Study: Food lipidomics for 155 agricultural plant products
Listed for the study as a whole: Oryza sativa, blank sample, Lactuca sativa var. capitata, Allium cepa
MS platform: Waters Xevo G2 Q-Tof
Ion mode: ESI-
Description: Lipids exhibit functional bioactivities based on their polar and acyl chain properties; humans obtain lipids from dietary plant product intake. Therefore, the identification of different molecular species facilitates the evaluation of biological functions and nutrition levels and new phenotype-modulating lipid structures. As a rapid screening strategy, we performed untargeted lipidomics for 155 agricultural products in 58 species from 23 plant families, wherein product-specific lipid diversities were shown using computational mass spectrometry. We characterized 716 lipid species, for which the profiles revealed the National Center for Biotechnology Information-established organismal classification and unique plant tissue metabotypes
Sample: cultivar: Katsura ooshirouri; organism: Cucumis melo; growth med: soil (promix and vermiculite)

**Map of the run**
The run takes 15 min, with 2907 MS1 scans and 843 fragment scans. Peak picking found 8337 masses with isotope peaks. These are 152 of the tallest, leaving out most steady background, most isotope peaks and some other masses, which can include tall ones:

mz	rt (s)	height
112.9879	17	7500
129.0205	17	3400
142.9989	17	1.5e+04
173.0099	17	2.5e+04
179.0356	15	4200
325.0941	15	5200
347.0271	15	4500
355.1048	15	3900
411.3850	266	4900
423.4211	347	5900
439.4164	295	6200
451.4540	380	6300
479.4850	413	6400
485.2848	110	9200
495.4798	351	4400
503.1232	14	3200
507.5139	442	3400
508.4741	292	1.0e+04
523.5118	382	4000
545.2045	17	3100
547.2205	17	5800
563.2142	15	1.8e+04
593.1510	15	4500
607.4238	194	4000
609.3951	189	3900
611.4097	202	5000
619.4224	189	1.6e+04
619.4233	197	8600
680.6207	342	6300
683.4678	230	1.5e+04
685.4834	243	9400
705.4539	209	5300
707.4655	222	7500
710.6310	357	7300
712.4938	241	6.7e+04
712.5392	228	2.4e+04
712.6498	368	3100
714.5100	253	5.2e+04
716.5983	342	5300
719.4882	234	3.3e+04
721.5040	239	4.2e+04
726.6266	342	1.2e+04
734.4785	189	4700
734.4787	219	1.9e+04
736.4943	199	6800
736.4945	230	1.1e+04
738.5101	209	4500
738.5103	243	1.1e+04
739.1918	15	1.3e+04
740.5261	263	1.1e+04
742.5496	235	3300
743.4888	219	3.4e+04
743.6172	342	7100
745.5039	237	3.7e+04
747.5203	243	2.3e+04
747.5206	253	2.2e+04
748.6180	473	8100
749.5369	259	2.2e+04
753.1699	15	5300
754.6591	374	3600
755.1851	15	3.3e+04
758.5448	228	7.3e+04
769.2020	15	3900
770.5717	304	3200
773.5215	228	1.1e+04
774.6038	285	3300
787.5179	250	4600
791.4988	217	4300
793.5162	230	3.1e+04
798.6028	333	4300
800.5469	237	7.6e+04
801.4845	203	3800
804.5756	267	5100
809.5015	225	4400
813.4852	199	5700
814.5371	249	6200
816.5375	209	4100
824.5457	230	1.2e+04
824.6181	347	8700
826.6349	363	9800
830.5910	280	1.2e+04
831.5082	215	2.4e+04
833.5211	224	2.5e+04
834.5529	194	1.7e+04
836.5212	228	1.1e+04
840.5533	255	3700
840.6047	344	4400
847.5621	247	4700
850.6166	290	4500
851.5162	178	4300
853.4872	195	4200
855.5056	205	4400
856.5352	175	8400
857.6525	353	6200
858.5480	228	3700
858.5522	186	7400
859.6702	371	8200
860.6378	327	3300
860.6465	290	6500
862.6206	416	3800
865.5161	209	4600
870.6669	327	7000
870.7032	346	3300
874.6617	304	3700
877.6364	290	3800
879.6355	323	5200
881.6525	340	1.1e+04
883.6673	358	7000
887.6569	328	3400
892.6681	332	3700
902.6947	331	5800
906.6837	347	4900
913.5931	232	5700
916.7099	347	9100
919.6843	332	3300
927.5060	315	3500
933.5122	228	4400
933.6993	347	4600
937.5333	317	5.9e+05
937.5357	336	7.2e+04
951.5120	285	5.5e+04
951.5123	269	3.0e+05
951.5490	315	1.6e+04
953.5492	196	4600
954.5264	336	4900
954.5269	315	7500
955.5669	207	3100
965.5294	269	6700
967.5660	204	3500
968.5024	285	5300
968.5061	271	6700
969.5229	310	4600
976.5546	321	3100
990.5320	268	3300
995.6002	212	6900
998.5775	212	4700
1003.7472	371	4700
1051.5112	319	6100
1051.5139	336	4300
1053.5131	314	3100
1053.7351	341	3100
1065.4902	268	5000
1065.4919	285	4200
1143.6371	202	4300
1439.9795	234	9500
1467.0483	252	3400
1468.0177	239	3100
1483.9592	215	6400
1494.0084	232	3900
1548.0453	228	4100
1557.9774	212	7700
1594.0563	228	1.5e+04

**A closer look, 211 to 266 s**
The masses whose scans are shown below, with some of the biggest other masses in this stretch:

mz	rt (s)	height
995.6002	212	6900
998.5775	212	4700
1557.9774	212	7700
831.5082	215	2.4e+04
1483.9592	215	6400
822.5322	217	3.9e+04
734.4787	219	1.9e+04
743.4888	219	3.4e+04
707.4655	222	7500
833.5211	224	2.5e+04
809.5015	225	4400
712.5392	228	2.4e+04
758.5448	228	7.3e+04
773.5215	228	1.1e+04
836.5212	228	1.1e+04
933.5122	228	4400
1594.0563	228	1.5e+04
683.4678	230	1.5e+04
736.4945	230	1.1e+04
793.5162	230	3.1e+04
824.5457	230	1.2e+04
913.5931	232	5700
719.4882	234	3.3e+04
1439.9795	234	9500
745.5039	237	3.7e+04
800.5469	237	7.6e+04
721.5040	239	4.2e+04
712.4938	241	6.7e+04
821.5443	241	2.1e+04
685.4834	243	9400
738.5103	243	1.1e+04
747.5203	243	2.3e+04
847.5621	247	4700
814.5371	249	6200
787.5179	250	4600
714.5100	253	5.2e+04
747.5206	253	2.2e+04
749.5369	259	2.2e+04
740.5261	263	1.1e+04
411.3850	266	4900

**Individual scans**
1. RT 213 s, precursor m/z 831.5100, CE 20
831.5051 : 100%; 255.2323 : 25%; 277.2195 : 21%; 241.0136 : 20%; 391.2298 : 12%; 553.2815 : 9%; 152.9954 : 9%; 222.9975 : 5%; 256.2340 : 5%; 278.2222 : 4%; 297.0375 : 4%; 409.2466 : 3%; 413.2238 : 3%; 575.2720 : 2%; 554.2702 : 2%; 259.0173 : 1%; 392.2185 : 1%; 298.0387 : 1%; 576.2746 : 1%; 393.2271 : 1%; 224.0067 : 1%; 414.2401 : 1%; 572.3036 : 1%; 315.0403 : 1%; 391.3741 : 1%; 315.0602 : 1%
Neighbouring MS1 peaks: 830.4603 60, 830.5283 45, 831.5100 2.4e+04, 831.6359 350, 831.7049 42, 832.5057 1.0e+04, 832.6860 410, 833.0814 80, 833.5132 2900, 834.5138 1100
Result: Ion formula C43H76O13P-; adduct and structure open. (p = 0.99). Likely class: Glycerophospholipids.
Annotated peaks: 152.9954: C3H6O5P-; 255.2323: C16H31O2-; 297.0375: C9H14O9P-; 391.2298: C26H31O3-; 413.2238: C25H34O3P-; 831.5051: C43H76O13P- precursor

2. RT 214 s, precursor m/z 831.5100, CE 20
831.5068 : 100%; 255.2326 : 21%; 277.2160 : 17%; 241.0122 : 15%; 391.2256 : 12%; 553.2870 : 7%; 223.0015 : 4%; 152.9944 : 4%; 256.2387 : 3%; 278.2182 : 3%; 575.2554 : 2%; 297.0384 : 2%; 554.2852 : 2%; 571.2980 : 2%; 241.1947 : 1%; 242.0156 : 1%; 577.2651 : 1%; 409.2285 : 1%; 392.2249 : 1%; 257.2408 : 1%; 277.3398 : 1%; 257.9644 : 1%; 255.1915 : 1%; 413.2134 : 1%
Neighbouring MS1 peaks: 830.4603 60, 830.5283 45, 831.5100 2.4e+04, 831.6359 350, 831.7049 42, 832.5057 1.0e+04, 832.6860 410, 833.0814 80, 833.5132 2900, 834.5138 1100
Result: Ion formula C43H76O13P-; adduct and structure open. (p = 0.99). Likely class: Glycerophospholipids.
Annotated peaks: 223.0015: C6H8O7P-; 241.0122: C6H10O8P-; 241.1947: C18H25-; 255.2326: C16H31O2-; 277.2160: C18H29O2-; 831.5068: C43H76O13P- precursor

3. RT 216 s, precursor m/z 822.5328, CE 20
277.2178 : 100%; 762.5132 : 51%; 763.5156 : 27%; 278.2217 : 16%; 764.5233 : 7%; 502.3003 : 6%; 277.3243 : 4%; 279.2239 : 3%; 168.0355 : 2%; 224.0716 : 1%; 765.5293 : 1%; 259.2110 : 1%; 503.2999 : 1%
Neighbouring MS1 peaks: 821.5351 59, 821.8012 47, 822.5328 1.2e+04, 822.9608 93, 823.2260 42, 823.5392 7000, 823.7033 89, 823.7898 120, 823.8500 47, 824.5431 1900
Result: Level 3: PC 18:3_18:3 | C44H76NO8P | [M+HCOO]-.
Annotated peaks: 277.2178: C18H29O2-; 763.5156: C43H74NO8P-•; 764.5233: C43H75NO8P- (loss of C2H2O2)

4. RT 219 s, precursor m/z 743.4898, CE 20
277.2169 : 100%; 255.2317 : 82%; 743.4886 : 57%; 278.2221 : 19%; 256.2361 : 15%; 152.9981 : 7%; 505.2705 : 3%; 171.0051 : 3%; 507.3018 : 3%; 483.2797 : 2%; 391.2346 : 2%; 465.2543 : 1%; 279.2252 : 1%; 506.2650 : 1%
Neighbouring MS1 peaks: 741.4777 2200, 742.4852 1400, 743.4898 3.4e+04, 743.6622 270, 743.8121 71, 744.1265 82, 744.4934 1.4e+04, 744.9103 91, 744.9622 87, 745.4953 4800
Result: Ion C40H72O10P-, likely [M-H]- of C40H73O10P; structure open. (p = 0.97).
Annotated peaks: 255.2317: C16H31O2-; 277.2169: C18H29O2-; 743.4886: C40H72O10P- precursor

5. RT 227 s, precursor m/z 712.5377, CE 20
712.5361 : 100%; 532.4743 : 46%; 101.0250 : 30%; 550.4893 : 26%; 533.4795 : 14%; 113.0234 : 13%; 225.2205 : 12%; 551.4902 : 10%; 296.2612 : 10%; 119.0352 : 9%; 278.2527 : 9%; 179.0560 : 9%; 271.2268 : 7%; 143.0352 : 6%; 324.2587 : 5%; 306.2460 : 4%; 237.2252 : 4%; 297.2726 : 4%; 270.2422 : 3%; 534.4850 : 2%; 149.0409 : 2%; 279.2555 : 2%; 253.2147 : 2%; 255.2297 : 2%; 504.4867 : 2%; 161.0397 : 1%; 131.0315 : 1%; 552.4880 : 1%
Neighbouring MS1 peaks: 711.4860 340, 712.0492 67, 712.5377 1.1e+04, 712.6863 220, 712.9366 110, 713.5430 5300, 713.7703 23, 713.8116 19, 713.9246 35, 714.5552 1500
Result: A weak lead: HexCer 34:2;O3, C40H75NO9, [M-H]-. (p = 0.54).
Annotated peaks: 101.0250: C4H5O3-; 113.0234: C5H5O3-; 119.0352: C4H7O4-; 143.0352: C6H7O4-; 179.0560: C6H11O6-; 270.2422: C16H32NO2-; 271.2268: C16H31O3-; 532.4743: C34H62NO3-; 712.5361: C40H74NO9- precursor

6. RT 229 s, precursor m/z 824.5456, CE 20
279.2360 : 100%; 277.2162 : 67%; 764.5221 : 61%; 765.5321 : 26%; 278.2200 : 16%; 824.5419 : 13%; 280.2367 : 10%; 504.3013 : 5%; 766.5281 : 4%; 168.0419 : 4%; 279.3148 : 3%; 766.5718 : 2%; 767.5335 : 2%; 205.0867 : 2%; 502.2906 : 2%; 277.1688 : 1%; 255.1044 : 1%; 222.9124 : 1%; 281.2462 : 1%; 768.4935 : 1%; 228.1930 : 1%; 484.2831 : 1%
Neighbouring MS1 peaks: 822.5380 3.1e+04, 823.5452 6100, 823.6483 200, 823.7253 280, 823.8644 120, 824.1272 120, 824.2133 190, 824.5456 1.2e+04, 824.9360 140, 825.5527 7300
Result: Ion formula C45H79NO10P-; adduct and structure open. (p = 1.00). Likely class: Glycerophospholipids.
Annotated peaks: 168.0419: C4H11NO4P-; 277.2162: C18H29O2-; 764.5221: C43H75NO8P- (loss of C2H4O2); 765.5321: C43H76NO8P-•; 824.5419: C45H79NO10P- precursor

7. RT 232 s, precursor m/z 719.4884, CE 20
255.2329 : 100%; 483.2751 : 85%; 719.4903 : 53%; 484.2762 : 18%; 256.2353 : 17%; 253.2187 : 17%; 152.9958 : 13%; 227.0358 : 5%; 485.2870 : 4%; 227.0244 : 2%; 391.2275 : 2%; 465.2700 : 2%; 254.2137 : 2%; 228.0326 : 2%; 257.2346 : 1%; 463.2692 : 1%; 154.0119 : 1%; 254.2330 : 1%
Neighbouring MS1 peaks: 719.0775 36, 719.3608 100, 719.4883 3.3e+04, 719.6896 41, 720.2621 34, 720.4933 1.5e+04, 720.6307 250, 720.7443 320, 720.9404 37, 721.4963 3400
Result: Fragments are those of a phosphatidylglycerol (or its isomer BMP). Mass fits PG 16:0_16:1, C38H73O10P, as [M-H]-. Double-bond positions are not determined.
Annotated peaks: 152.9958: C3H6O5P-; 227.0358: C13H7O4-; 255.2329: C16H31O2-; 483.2751: C22H44O9P-; 485.2870: C22H46O9P-; 719.4903: C38H72O10P- precursor

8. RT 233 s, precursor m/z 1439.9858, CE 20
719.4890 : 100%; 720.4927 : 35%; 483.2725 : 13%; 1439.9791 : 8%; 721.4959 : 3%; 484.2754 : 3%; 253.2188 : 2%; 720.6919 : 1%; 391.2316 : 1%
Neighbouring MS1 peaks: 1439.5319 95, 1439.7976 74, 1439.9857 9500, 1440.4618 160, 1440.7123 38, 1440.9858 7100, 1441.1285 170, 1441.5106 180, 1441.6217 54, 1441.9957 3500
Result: Elutes with scan 7, and the two masses fit one molecule, C38H73O10P, as [M-H]- there and [2M-H]- here. So this ion is probably C76H145O20P2-.

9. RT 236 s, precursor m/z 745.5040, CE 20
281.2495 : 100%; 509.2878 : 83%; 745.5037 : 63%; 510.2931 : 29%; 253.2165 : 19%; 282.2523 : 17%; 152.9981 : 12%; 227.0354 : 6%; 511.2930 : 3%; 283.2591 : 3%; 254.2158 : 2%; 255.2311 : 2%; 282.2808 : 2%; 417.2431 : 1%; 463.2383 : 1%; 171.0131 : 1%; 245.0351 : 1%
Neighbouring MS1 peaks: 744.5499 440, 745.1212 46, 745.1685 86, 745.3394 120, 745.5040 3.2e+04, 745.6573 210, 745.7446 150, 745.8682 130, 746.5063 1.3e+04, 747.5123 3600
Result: Tentative composition C40H74O10P-.
Annotated peaks: 227.0354: C13H7O4-; 253.2165: C16H29O2-; 281.2495: C18H33O2-; 509.2878: C24H46O9P-; 745.5037: C40H74O10P- precursor

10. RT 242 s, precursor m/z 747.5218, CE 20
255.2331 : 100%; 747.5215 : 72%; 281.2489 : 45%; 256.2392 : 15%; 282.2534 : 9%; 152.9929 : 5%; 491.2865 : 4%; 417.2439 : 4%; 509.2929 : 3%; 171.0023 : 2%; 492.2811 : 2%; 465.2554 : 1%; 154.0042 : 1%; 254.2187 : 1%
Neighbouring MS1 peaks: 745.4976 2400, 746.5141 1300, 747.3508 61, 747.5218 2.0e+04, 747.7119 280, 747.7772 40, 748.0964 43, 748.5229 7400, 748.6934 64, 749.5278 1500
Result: Tentative composition C40H76O10P-.
Annotated peaks: 255.2331: C16H31O2-; 281.2489: C18H33O2-; 747.5215: C40H76O10P- precursor

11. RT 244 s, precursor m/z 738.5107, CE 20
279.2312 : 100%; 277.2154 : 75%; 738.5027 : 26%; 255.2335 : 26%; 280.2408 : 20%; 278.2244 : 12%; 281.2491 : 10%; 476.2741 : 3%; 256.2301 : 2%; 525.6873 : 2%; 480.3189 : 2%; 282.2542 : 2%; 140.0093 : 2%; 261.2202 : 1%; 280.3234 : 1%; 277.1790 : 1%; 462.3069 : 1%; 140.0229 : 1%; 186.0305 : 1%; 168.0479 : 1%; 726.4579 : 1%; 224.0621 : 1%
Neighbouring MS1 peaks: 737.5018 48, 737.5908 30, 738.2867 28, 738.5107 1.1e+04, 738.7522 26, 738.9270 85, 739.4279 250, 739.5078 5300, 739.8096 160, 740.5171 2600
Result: Tentative: PE 18:2_18:2 (C41H74NO8P, [M-H]-). Chain lengths come from the fragments; sn-positions and double-bond positions are open.
Annotated peaks: 277.2154: C18H29O2-; 279.2312: C18H31O2-; 281.2491: C18H33O2-; 738.5027: C41H73NO8P- precursor

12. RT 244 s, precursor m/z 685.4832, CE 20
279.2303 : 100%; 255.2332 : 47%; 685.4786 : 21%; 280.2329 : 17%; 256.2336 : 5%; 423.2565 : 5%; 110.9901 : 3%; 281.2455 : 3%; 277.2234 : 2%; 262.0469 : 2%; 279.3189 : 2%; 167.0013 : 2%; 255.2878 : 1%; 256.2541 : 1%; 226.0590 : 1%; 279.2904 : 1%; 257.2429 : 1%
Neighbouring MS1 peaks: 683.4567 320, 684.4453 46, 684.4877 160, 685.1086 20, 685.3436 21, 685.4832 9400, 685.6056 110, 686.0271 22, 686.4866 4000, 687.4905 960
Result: Ion formula C38H70O8P-; adduct and structure open. This scan alone may not settle the call.

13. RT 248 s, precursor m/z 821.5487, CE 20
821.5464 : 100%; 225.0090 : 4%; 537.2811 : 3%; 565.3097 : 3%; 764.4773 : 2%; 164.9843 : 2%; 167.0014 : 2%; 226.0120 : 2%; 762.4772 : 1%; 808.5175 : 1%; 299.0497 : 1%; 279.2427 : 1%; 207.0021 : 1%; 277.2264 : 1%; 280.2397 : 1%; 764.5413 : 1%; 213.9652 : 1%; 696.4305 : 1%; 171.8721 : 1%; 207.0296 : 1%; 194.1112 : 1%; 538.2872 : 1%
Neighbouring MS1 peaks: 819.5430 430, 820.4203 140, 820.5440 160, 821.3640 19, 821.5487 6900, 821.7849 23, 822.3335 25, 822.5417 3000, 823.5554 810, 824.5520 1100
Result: Level 3: SQDG 34:0 | C43H82O12S | [M-H]-. Sum composition; the individual chains are not resolved.
Annotated peaks: 167.0014: C4H7O5S-; 207.0296: C10H7O5-; 764.4773: C39H72O12S-•; 821.5464: C43H81O12S- precursor

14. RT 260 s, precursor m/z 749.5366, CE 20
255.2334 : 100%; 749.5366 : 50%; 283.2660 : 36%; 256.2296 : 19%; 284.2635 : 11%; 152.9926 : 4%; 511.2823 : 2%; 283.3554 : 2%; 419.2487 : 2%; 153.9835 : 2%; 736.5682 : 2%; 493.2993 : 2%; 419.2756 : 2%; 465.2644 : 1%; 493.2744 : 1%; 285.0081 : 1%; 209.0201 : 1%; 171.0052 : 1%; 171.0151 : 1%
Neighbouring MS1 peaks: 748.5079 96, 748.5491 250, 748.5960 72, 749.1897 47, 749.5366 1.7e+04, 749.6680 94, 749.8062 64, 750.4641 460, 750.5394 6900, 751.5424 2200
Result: [M-H]- of PG 16:0_18:0, C40H79O10P; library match, given at the level the spectrum supports. Belongs to phosphatidylglycerol (or its isomer BMP).
Annotated peaks: 171.0052: C3H8O6P-; 255.2334: C16H31O2-; 749.5366: C40H78O10P- precursor

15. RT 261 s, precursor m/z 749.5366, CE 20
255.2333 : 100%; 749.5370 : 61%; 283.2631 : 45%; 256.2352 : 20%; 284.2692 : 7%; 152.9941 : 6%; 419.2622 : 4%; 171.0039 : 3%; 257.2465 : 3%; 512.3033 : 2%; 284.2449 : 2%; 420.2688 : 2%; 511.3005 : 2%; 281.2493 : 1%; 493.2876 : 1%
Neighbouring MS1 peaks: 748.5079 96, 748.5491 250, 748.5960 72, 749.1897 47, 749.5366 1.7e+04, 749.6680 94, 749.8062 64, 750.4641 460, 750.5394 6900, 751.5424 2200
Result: Ion C40H78O10P-, likely [M-H]- of C40H79O10P; structure open. (p = 1.00). Likely class: Glycerophospholipids.
Annotated peaks: 255.2333: C16H31O2-; 283.2631: C18H35O2-; 749.5370: C40H78O10P- precursor

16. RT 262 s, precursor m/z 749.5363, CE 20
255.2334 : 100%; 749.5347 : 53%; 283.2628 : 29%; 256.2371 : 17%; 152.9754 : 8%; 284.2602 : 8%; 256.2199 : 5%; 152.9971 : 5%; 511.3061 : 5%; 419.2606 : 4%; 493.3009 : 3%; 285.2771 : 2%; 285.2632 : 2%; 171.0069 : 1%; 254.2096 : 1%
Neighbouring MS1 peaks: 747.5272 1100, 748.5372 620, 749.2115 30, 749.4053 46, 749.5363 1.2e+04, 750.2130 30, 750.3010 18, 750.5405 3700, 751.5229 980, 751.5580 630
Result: PG 16:0_18:0, C40H79O10P, [M-H]-; phosphatidylglycerol (or its isomer BMP) by its class-specific fragments. The spectrum gives chain length, not branching or attachment site.
Annotated peaks: 255.2334: C16H31O2-; 283.2628: C18H35O2-; 511.3061: C24H48O9P-; 749.5347: C40H78O10P- precursor

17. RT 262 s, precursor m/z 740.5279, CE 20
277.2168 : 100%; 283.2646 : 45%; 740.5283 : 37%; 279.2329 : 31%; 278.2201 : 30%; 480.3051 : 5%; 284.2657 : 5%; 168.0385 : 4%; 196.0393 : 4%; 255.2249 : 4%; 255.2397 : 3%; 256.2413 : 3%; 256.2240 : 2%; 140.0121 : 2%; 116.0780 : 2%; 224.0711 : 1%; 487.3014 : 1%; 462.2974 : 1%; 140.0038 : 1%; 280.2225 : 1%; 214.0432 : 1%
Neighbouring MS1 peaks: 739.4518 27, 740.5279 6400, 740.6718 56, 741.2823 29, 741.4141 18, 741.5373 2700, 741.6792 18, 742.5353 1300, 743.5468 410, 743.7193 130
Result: The fragments point to phosphatidylethanolamine: PE 18:0_18:3, C41H76NO8P, [M-H]-. Chain lengths come from the fragments; sn-positions and double-bond positions are open.
Annotated peaks: 277.2168: C18H29O2-; 279.2329: C18H31O2-; 283.2646: C18H35O2-; 740.5283: C41H75NO8P- precursor

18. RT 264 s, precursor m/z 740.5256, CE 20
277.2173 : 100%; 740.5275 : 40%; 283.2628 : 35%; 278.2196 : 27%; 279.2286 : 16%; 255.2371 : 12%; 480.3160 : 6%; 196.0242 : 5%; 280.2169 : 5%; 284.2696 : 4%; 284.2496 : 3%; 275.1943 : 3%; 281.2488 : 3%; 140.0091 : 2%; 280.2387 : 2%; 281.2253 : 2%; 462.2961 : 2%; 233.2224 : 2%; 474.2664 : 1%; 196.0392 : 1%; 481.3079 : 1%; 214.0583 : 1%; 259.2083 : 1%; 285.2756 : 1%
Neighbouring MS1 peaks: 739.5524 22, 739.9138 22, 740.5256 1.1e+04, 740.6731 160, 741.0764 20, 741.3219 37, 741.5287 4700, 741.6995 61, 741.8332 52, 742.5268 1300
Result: Level 3: PE 18:0_18:3 | C41H76NO8P | [M-H]-. Double-bond positions are not determined.
Annotated peaks: 196.0242: C8H6NO5-; 277.2173: C18H29O2-; 283.2628: C18H35O2-; 740.5275: C41H75NO8P- precursor

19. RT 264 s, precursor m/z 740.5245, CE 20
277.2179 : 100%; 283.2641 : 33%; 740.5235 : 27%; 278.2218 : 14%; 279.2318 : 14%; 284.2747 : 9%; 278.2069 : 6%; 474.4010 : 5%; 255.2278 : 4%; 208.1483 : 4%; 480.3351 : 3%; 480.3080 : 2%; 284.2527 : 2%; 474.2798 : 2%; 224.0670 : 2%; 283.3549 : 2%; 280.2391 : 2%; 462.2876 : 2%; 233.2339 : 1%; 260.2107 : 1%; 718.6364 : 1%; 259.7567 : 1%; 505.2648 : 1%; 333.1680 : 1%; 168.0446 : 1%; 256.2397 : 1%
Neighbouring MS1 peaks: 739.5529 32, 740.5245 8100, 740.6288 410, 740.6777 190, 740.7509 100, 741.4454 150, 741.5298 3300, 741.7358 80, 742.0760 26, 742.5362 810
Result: Ion C41H75NO8P-, likely [M-H]- of C41H76NO8P; structure open. (p = 0.97). Likely class: Glycerophospholipids.
Annotated peaks: 277.2179: C18H29O2-; 279.2318: C18H31O2-; 283.2641: C18H35O2-; 740.5235: C41H75NO8P- precursor

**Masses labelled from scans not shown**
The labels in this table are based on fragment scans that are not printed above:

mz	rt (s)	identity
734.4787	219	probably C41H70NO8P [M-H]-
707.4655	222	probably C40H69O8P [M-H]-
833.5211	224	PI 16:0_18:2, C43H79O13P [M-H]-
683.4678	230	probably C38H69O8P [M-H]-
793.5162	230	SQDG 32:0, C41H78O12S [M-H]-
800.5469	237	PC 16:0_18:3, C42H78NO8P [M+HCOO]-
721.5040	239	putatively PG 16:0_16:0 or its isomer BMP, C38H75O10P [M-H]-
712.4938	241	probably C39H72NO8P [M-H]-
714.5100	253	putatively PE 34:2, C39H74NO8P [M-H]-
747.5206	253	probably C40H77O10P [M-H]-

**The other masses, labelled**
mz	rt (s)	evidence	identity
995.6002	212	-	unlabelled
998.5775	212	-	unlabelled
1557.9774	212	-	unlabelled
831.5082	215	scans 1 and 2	C43H76O13P-
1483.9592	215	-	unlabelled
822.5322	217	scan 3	PC 18:3_18:3, C44H76NO8P [M+HCOO]-
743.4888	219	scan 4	probably C40H73O10P [M-H]-
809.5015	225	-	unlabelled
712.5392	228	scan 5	tentatively HexCer 34:2;O3, C40H75NO9 [M-H]-
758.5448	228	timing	probably [M+HCOO]- of the molecule that gives 712.5392 (tentatively HexCer 34:2;O3)
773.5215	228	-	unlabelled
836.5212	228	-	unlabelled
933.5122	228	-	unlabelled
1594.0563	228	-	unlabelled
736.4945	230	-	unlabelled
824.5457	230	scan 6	C45H79NO10P-
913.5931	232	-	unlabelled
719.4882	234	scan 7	PG 16:0_16:1 or its isomer BMP, C38H73O10P [M-H]-
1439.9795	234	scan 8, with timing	probably [2M-H]- of the molecule that gives 719.4882 (PG 16:0_16:1 or its isomer BMP)
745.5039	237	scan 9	tentatively C40H74O10P-
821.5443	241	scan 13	SQDG 34:0, C43H82O12S [M-H]-
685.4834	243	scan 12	probably C38H70O8P-
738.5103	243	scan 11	tentatively PE 18:2_18:2 or an isomer, C41H74NO8P [M-H]-
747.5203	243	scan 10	tentatively C40H76O10P-
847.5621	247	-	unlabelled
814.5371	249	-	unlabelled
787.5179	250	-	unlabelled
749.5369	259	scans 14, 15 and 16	putatively PG 16:0_18:0 or its isomer BMP, C40H79O10P [M-H]-
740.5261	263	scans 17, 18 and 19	PE 18:0_18:3, C41H76NO8P [M-H]-
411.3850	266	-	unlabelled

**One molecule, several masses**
- At 228 s, 2 masses probably come from one molecule, tentatively HexCer 34:2;O3 (C40H75NO9): 712.5392 [M-H]- and 758.5448 [M+HCOO]-.
- At 234 s, 2 masses probably come from one molecule, PG 16:0_16:1 or its isomer BMP (C38H73O10P): 719.4882 [M-H]- and 1439.9795 [2M-H]-.